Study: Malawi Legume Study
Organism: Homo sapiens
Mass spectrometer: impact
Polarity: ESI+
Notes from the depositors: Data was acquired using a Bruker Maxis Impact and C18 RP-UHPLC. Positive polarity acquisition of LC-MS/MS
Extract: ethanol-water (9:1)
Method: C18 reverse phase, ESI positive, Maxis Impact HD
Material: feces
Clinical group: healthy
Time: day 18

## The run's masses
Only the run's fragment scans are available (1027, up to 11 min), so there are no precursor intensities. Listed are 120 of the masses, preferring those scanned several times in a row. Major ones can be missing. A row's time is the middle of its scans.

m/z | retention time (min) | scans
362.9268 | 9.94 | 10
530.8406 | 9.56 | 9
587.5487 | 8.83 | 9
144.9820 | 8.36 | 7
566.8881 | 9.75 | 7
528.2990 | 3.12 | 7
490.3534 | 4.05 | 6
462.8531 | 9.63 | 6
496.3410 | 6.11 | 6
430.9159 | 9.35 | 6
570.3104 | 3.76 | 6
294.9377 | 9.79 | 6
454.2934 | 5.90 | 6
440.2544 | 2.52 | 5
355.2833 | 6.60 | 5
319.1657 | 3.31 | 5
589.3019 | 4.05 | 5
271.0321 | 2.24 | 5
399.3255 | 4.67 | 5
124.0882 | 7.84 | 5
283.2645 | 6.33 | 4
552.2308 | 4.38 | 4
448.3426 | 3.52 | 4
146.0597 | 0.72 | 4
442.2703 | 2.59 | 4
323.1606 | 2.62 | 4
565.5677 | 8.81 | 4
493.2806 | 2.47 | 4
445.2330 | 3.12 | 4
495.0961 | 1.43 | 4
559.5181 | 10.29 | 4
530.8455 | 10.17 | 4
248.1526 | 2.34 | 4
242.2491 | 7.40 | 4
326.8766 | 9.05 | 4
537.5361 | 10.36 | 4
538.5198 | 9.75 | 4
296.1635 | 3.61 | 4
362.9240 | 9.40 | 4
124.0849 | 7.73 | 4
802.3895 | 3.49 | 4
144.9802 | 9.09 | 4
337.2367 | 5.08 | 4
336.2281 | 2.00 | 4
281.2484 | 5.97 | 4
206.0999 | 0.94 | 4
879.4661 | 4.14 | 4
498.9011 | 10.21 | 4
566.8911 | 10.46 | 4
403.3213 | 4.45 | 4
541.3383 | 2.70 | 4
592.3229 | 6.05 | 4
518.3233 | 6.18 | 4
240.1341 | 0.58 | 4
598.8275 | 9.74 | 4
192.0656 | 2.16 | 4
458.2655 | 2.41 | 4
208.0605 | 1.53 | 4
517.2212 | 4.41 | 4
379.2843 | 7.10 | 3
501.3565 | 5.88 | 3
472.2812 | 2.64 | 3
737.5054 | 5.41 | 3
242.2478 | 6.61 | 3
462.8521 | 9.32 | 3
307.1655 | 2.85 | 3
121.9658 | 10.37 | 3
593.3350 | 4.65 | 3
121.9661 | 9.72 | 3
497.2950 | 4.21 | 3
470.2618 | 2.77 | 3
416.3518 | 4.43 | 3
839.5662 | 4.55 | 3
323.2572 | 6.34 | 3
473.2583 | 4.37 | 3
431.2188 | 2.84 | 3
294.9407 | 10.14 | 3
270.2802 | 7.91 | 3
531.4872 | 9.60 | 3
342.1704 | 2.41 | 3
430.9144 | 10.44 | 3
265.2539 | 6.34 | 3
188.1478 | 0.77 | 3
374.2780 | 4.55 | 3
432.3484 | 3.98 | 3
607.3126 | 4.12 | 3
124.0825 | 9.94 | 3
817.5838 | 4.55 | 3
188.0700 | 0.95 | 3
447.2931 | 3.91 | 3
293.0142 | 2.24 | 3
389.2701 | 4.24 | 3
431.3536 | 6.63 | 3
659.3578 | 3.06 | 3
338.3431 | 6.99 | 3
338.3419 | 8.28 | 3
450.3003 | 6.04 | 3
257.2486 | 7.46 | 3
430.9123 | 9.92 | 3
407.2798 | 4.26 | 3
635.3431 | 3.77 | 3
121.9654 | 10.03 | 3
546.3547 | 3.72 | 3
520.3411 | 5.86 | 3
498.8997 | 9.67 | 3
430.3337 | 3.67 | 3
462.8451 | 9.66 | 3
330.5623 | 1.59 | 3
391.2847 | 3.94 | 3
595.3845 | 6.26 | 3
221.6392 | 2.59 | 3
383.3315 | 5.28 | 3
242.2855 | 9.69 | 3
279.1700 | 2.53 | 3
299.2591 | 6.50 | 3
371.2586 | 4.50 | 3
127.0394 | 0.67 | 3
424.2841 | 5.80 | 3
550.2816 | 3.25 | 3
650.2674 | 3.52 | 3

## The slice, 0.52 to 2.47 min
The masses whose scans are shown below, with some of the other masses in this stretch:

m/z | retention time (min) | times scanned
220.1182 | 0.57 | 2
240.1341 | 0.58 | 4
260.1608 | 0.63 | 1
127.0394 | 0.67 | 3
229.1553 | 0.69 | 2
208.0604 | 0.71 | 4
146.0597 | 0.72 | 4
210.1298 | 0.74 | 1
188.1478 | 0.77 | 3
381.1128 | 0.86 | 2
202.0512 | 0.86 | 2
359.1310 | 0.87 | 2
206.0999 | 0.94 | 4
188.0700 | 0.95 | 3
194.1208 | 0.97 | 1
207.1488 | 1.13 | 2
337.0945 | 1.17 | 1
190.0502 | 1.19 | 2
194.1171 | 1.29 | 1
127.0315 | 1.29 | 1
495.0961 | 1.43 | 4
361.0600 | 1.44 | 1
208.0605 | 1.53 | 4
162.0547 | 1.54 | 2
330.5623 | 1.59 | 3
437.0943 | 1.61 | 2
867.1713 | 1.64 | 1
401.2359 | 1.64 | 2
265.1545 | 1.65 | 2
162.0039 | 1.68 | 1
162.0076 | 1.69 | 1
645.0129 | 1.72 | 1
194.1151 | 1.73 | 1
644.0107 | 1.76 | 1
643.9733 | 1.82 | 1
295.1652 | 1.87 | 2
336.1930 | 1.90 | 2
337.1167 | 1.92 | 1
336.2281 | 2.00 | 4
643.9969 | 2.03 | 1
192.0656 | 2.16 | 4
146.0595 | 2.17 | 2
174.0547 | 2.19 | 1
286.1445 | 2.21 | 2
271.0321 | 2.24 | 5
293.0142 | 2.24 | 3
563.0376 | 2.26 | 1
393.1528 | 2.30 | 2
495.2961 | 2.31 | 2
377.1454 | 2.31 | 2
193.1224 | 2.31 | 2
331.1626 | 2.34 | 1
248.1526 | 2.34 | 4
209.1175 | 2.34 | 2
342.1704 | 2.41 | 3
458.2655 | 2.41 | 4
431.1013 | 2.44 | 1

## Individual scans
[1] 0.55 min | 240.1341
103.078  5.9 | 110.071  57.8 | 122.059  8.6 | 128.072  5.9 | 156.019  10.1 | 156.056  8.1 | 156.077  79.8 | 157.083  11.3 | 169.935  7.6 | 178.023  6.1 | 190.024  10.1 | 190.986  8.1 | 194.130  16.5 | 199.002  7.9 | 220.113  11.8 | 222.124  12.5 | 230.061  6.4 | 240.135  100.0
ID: Tentatively His-C5:0, CCCCC(=O)NC(Cc1ncc[nH]1)C(=O)O or a related isomer (C11H17N3O3, [M+H]+).
Structure candidates for C11H17N3O3 [M+H]+, most likely first:
- 0.42 His-C5:0, CCCCC(=O)NC(Cc1ncc[nH]1)C(=O)O
- 0.05 CC(C)CC(=O)NC(Cc1cnc[nH]1)C(=O)O
- 0.53 none of these
Peak formulas, by exact mass:
- m/z 110.071 C5H8N3+
- m/z 156.056 C9H6N3+
- m/z 156.077 C6H10N3O2+
- m/z 194.130 C10H16N3O+
- m/z 222.124 C11H16N3O2+
- m/z 240.135 C11H18N3O3+ precursor

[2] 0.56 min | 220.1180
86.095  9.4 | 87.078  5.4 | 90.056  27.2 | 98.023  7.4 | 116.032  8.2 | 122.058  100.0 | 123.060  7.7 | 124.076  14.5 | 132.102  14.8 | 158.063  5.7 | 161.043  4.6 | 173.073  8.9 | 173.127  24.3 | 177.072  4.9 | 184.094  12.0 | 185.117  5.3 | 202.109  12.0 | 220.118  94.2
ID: [M+H]+ of C9H17NO5, probably pantothenic acid, CC(C)(CO)C(O)C(=O)NCCC(=O)O. A better scan would help confirm this.
Structure candidates for C9H17NO5 [M+H]+, most likely first:
- 0.71 pantothenic acid, CC(C)(CO)C(O)C(=O)NCCC(=O)O
- 0.03 3-[(3,5-dihydroxy-3-methylpentanoyl)amino]propanoic acid, CC(O)(CCO)CC(=O)NCCC(=O)O
- 0.26 none of these
Peak formulas, by exact mass:
- m/z 90.056 C3H8NO2+
- m/z 98.023 C4H4NO2+
- m/z 124.076 C7H10NO+
- m/z 132.102 C6H14NO2+
- m/z 202.109 C9H16NO4+
- m/z 220.118 C9H18NO5+ precursor

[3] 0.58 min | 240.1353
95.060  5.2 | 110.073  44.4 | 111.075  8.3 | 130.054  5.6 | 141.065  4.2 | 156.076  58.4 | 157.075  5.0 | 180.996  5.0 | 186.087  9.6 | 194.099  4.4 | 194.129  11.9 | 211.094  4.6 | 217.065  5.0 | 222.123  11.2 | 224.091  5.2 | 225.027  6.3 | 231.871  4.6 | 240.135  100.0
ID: Ion C11H18N3O3+, likely [M+H]+ of C11H17N3O3; structure open. A better scan would help confirm this.
Peak formulas, by exact mass:
- m/z 95.060 C5H7N2+
- m/z 141.065 C6H9N2O2+
- m/z 157.075 C10H9N2+
- m/z 186.087 C7H12N3O3+
- m/z 194.129 C10H16N3O+
- m/z 222.123 C11H16N3O2+
- m/z 240.135 C11H18N3O3+ precursor

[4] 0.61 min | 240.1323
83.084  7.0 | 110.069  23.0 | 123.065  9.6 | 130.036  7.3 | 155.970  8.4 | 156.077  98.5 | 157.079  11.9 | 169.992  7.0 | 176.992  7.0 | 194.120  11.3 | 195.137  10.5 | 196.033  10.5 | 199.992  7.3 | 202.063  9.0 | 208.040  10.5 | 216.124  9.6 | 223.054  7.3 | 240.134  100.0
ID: Ion C11H18N3O3+, likely [M+H]+ of C11H17N3O3; structure open. A better scan would help confirm this.
Structure candidates for C11H17N3O3 [M+H]+, most likely first:
- 0.10 His-C5:0, CCCCC(=O)NC(Cc1ncc[nH]1)C(=O)O
- 0.07 CC(C)CC(=O)NC(Cc1cnc[nH]1)C(=O)O
- 0.04 3-(1H-imidazol-5-yl)-2-(pentanoylamino)propanoic acid, CCCCC(=O)NC(Cc1cnc[nH]1)C(=O)O (in silico)
- 0.04 CCC(C)C(=O)NC(Cc1cnc[nH]1)C(=O)O
- 0.75 none of these
Peak formulas, by exact mass:
- m/z 156.077 C6H10N3O2+
- m/z 240.134 C11H18N3O3+ precursor

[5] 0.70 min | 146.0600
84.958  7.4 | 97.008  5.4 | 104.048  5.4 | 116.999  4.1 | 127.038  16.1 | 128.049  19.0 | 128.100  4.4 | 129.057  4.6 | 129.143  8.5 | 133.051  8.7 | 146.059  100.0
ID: Ion formula C9H8NO+; adduct and structure open.

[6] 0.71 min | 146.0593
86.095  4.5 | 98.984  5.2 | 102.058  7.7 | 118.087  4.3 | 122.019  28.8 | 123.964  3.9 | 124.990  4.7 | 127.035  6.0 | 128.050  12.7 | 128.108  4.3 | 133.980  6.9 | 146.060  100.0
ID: Best ion formula, uncertain: C9H8NO+. A better scan would help confirm this.

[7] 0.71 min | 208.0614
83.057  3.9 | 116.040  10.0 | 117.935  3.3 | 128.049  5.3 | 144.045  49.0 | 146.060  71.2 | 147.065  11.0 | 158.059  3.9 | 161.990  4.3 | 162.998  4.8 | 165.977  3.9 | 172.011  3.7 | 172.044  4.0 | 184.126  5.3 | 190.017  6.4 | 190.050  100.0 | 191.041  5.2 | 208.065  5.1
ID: Best ion formula, uncertain: C10H10NO4+.
Peak formulas, by exact mass:
- m/z 128.049 C9H6N+
- m/z 144.045 C9H6NO+
- m/z 146.060 C9H8NO+
- m/z 190.050 C10H8NO3+

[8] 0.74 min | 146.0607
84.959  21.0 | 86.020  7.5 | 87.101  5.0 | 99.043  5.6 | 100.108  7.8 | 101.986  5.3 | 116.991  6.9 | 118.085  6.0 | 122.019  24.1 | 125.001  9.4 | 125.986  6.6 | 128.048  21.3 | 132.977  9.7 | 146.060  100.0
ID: Best ion formula, uncertain: C9H8NO+. A better scan would help confirm this.

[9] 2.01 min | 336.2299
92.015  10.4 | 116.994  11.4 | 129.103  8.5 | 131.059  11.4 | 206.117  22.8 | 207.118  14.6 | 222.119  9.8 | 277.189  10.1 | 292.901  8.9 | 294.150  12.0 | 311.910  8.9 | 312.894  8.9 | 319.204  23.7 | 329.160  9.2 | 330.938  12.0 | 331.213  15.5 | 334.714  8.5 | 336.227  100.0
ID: Best ion formula, uncertain: C18H30N3O3+. A better scan would help confirm this.

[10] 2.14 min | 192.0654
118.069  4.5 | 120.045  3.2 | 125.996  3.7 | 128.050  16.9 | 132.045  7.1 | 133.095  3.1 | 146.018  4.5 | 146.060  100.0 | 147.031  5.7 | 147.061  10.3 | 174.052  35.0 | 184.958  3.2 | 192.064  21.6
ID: Tentatively (2-oxo-2,3-dihydro-1H-indol-3-yl)acetic acid, O=C(O)CC1C(O)=Nc2ccccc21 (C10H9NO3, [M+H]+). A better scan would help confirm this.
Structure candidates for C10H9NO3 [M+H]+, most likely first:
- 0.57 (2-oxo-2,3-dihydro-1H-indol-3-yl)acetic acid, O=C(O)CC1C(O)=Nc2ccccc21
- 0.04 5-hydroxyindole-3-acetic acid, O=C(O)Cc1c[nH]c2ccc(O)cc12
- 0.39 none of these
Peak formulas, by exact mass:
- m/z 128.050 C9H6N+
- m/z 132.045 C8H6NO+
- m/z 146.060 C9H8NO+
- m/z 192.064 C10H10NO3+ precursor

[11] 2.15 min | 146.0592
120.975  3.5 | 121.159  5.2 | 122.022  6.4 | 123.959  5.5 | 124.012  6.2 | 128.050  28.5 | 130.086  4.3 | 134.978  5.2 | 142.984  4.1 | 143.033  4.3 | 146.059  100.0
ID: Best ion formula, uncertain: C9H8NO+. Possibly formed in the source.

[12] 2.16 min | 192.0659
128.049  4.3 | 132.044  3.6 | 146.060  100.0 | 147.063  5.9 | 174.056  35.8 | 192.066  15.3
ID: [M+H]+ of C10H9NO3, probably (2-oxo-2,3-dihydro-1H-indol-3-yl)acetic acid, O=C(O)CC1C(O)=Nc2ccccc21.
Structure candidates for C10H9NO3 [M+H]+, most likely first:
- 0.78 (2-oxo-2,3-dihydro-1H-indol-3-yl)acetic acid, O=C(O)CC1C(O)=Nc2ccccc21
- 0.03 4-hydroxy-1,2-dihydroquinoline-2-carboxylic acid, O=C(O)C1C=C(O)c2ccccc2N1
- 0.19 none of these
Peak formulas, by exact mass:
- m/z 128.049 C9H6N+
- m/z 146.060 C9H8NO+
- m/z 174.056 C10H8NO2+
- m/z 192.066 C10H10NO3+ precursor

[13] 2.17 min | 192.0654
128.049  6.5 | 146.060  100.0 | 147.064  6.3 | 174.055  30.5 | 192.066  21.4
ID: [M+H]+ of C10H9NO3, probably (2-oxo-2,3-dihydro-1H-indol-3-yl)acetic acid, O=C(O)CC1C(O)=Nc2ccccc21.
Structure candidates for C10H9NO3 [M+H]+, most likely first:
- 0.78 (2-oxo-2,3-dihydro-1H-indol-3-yl)acetic acid, O=C(O)CC1C(O)=Nc2ccccc21
- 0.03 4-hydroxy-1,2-dihydroquinoline-2-carboxylic acid, O=C(O)C1C=C(O)c2ccccc2N1
- 0.19 none of these
Peak formulas, by exact mass:
- m/z 128.049 C9H6N+
- m/z 146.060 C9H8NO+
- m/z 174.055 C10H8NO2+
- m/z 192.066 C10H10NO3+ precursor

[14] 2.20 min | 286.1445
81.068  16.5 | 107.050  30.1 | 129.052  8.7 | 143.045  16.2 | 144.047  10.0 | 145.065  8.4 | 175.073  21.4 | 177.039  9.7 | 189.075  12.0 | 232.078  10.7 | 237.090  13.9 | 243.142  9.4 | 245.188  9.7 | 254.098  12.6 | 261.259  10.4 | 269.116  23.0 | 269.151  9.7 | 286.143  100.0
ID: Ion formula C17H20NO3+; adduct and structure open.

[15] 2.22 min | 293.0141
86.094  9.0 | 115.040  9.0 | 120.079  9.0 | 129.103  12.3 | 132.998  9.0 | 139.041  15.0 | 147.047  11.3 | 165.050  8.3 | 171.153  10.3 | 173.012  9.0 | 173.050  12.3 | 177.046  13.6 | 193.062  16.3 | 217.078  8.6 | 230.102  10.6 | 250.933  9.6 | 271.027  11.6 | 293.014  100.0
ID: Best ion formula, uncertain: C9H10N4NaO2S2+. A better scan would help confirm this.

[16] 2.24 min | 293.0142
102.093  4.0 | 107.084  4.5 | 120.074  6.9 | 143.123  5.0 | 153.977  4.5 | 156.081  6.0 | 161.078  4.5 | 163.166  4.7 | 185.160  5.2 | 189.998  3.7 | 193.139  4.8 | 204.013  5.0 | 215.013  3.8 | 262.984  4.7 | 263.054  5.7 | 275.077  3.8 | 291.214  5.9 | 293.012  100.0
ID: Best ion formula, uncertain: C9H10N4NaO2S2+. A better scan would help confirm this.

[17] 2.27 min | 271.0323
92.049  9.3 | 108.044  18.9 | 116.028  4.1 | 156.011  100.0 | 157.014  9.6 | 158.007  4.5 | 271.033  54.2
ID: sulfamethizole, C9H10N4O2S2, [M+H]+, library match (level 2). SMILES Cc1nnc(NS(=O)(=O)c2ccc(N)cc2)s1.
Peak formulas, by exact mass:
- m/z 92.049 C6H6N+
- m/z 108.044 C6H6NO+
- m/z 116.028 C3H6N3S+
- m/z 156.011 C6H6NO2S+
- m/z 271.033 C9H11N4O2S2+ precursor

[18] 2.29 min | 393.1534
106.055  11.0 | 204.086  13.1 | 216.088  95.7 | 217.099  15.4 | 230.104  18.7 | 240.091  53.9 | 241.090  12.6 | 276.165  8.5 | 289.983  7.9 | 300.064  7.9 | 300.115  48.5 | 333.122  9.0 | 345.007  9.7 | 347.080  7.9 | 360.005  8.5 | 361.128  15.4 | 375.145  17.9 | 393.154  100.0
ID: Best ion formula, uncertain: C16H21N6O6+. A better scan would help confirm this.
Structure candidates for C16H20N6O6 [M+H]+, most likely first:
- 0.25 COC(=O)NC(C(=O)OC)C(O)Cc1c(C)nc2n(C)c3nc[nH]c3c(=O)n12
- 0.75 none of these
Peak formulas, by exact mass:
- m/z 204.086 C8H14NO5+
- m/z 217.099 C12H13N2O2+
- m/z 333.122 C15H17N4O5+
- m/z 361.128 C15H17N6O5+
- m/z 393.154 C16H21N6O6+ precursor

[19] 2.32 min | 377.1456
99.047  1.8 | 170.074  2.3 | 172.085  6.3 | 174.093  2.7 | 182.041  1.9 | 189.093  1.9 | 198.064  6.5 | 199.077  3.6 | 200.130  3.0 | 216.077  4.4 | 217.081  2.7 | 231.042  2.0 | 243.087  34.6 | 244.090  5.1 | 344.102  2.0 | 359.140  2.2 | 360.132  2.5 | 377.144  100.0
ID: [M+H]+ of C17H20N4O6, probably Riboflavin, Cc1cc2nc3c(=O)[nH]c(=O)nc-3n(CC(O)C(O)C(O)CO)c2cc1C.
Structure candidates for C17H20N4O6 [M+H]+, most likely first:
- 0.72 Riboflavin, Cc1cc2nc3c(=O)[nH]c(=O)nc-3n(CC(O)C(O)C(O)CO)c2cc1C
- 0.09 Cc1cc2nc(-c3nnco3)c(=O)n(CC(O)C(O)C(O)CO)c2cc1C
- 0.07 Cc1cc2nc3[nH]c(=O)n(CC(O)C(O)C(O)CO)c(=O)c3nc2cc1C
- 0.04 Cc1cccc2c1nc1c(=O)n(C)c(=O)nc-1n2CC(O)C(O)C(O)CO
- 0.08 none of these
Peak formulas, by exact mass:
- m/z 182.041 C3H8N3O6+
- m/z 199.077 C13H11O2+
- m/z 216.077 C11H10N3O2+
- m/z 217.081 C8H13N2O5+
- m/z 377.144 C17H21N4O6+ precursor

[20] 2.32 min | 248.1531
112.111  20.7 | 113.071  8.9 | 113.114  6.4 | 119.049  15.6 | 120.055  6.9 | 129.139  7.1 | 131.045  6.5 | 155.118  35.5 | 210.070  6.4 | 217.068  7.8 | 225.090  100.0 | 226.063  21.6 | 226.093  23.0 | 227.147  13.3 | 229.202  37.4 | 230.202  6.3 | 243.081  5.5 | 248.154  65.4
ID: By mass alone: 129.139 C7H17N2+, 113.071 C5H9N2O+. No confident formula. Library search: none.

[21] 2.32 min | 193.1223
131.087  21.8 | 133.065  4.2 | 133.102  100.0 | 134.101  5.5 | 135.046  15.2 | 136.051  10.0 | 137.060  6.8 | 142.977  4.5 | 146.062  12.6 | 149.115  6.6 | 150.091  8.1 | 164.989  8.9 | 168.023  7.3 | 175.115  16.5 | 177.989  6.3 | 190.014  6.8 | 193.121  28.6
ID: Ion formula C12H17O2+; adduct and structure open. A better scan would help confirm this.
Structure candidates for C12H16O2 [M+H]+, most likely first:
- 0.19 CC(=O)OC1CC2CC1C1CC=CC21
- 0.05 C=C(C)C1C=CC2(C)OC(=O)CC2C1
- 0.76 none of these
Peak formulas, by exact mass:
- m/z 133.065 C9H9O+
- m/z 133.102 C10H13+
- m/z 137.060 C8H9O2+
- m/z 193.121 C12H17O2+ precursor

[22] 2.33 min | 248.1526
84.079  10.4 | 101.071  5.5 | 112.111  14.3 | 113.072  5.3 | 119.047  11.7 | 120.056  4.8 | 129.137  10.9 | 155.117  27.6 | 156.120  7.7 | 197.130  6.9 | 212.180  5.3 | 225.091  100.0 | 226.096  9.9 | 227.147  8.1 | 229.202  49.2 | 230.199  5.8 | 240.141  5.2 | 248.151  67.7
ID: By mass alone: 113.072 C5H9N2O+, 112.111 C7H14N+, 101.071 C4H9N2O+. No confident formula. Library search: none.

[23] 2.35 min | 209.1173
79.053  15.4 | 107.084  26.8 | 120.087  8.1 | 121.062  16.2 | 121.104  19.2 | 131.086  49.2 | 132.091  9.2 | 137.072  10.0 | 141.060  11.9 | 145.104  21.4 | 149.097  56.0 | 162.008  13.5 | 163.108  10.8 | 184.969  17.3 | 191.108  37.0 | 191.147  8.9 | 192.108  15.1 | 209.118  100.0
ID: By mass alone: 149.097 C10H13O+, 131.086 C10H11+. No confident formula. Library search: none.

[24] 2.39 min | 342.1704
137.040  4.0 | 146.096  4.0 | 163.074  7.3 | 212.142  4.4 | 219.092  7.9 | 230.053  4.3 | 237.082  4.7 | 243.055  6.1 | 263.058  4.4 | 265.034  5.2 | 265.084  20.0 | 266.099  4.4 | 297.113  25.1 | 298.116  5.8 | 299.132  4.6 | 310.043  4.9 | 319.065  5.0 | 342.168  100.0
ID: Ion formula C20H24NO4+; adduct and structure open.

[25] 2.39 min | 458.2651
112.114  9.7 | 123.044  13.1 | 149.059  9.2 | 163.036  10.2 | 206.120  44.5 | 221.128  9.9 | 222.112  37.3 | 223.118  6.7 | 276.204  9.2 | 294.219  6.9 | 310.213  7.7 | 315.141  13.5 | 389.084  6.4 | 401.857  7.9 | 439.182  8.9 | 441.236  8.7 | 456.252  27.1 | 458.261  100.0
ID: Ion formula C25H36N3O5+; adduct and structure open. A better scan would help confirm this.

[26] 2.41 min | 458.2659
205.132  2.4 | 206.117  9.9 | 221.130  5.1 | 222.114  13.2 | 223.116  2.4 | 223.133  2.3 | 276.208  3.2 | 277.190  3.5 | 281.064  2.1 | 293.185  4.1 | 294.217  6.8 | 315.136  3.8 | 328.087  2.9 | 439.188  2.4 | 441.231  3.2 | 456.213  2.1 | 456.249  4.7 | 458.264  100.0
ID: Best ion formula, uncertain: C25H36N3O5+.
Peak formulas, by exact mass:
- m/z 206.117 C12H16NO2+
- m/z 221.130 C12H17N2O2+
- m/z 222.114 C12H16NO3+
- m/z 223.133 C13H19O3+
- m/z 276.208 C16H26N3O+
- m/z 277.190 C16H25N2O2+
- m/z 293.185 C16H25N2O3+
- m/z 294.217 C16H28N3O2+
- m/z 458.264 C25H36N3O5+ precursor

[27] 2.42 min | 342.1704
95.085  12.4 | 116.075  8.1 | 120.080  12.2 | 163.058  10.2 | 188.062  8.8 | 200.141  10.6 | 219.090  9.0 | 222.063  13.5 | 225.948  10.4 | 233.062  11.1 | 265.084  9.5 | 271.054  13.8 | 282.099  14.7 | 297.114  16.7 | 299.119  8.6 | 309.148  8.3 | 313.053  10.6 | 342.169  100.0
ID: Ion formula C20H24NO4+; adduct and structure open.

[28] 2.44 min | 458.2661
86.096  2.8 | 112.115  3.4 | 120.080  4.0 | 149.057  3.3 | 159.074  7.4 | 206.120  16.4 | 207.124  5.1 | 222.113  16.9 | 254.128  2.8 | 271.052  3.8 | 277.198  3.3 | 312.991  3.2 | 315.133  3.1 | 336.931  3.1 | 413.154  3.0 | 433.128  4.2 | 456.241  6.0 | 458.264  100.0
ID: Ion formula C25H36N3O5+; adduct and structure open. A better scan would help confirm this.

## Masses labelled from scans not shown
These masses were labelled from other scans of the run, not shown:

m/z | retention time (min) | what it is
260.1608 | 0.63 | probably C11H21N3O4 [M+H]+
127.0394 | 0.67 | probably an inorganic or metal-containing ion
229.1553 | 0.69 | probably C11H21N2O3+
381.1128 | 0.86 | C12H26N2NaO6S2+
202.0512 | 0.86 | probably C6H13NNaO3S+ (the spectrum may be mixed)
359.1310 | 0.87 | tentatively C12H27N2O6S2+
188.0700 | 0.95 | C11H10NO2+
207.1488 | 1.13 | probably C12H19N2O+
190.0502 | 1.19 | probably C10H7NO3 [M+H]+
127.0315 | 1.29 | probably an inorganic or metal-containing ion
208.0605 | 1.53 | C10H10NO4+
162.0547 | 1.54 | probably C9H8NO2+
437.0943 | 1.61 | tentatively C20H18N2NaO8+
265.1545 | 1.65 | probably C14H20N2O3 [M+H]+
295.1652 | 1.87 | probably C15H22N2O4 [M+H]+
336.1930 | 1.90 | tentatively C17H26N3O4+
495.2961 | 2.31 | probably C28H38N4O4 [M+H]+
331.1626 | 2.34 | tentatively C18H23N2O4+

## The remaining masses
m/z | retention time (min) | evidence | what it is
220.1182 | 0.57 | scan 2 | likely pantothenic acid, C9H17NO5 [M+H]+
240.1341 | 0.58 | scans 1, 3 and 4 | tentatively His-C5:0 or an isomer, C11H17N3O3 [M+H]+
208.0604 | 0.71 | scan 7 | tentatively C10H10NO4+
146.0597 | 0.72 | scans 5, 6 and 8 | probably C9H8NO+
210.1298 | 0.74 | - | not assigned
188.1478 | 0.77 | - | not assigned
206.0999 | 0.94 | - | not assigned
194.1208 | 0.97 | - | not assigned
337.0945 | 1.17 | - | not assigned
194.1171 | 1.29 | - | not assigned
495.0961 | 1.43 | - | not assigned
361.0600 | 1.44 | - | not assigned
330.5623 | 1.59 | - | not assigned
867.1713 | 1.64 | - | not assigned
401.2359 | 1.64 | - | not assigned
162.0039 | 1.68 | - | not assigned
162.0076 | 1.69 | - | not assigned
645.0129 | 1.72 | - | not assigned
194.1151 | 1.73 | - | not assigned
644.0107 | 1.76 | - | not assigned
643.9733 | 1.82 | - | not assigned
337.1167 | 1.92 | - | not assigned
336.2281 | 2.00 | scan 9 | tentatively C18H30N3O3+
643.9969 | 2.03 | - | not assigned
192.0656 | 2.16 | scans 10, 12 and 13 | likely (2-oxo-2,3-dihydro-1H-indol-3-yl)acetic acid, C10H9NO3 [M+H]+
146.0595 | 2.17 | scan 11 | tentatively C9H8NO+
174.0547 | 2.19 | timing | probably [M+H-H2O]+ of the molecule that gives 192.0656 (likely (2-oxo-2,3-dihydro-1H-indol-3-yl)acetic acid)
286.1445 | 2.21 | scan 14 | probably C17H20NO3+
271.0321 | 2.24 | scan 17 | putatively sulfamethizole, C9H10N4O2S2 [M+H]+, often an added standard
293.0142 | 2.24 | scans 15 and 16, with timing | probably [M+Na]+ of the molecule that gives 271.0321 (putatively sulfamethizole), often an added standard
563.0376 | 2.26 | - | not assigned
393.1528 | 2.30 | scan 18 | tentatively C16H21N6O6+
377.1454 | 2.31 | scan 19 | likely Riboflavin, C17H20N4O6 [M+H]+
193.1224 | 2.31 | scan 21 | probably C12H17O2+
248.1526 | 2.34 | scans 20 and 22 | not assigned
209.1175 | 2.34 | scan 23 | not assigned
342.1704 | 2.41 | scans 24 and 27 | probably C20H24NO4+
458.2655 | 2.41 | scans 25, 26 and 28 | probably C25H36N3O5+
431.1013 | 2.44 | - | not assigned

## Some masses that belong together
- At 2.16 min, 2 masses probably come from one molecule, likely (2-oxo-2,3-dihydro-1H-indol-3-yl)acetic acid (C10H9NO3): 192.0656 [M+H]+ and 174.0547 [M+H-H2O]+.
- At 2.24 min, 2 masses probably come from one molecule, putatively sulfamethizole (C9H10N4O2S2), often an added standard: 271.0321 [M+H]+ and 293.0142 [M+Na]+.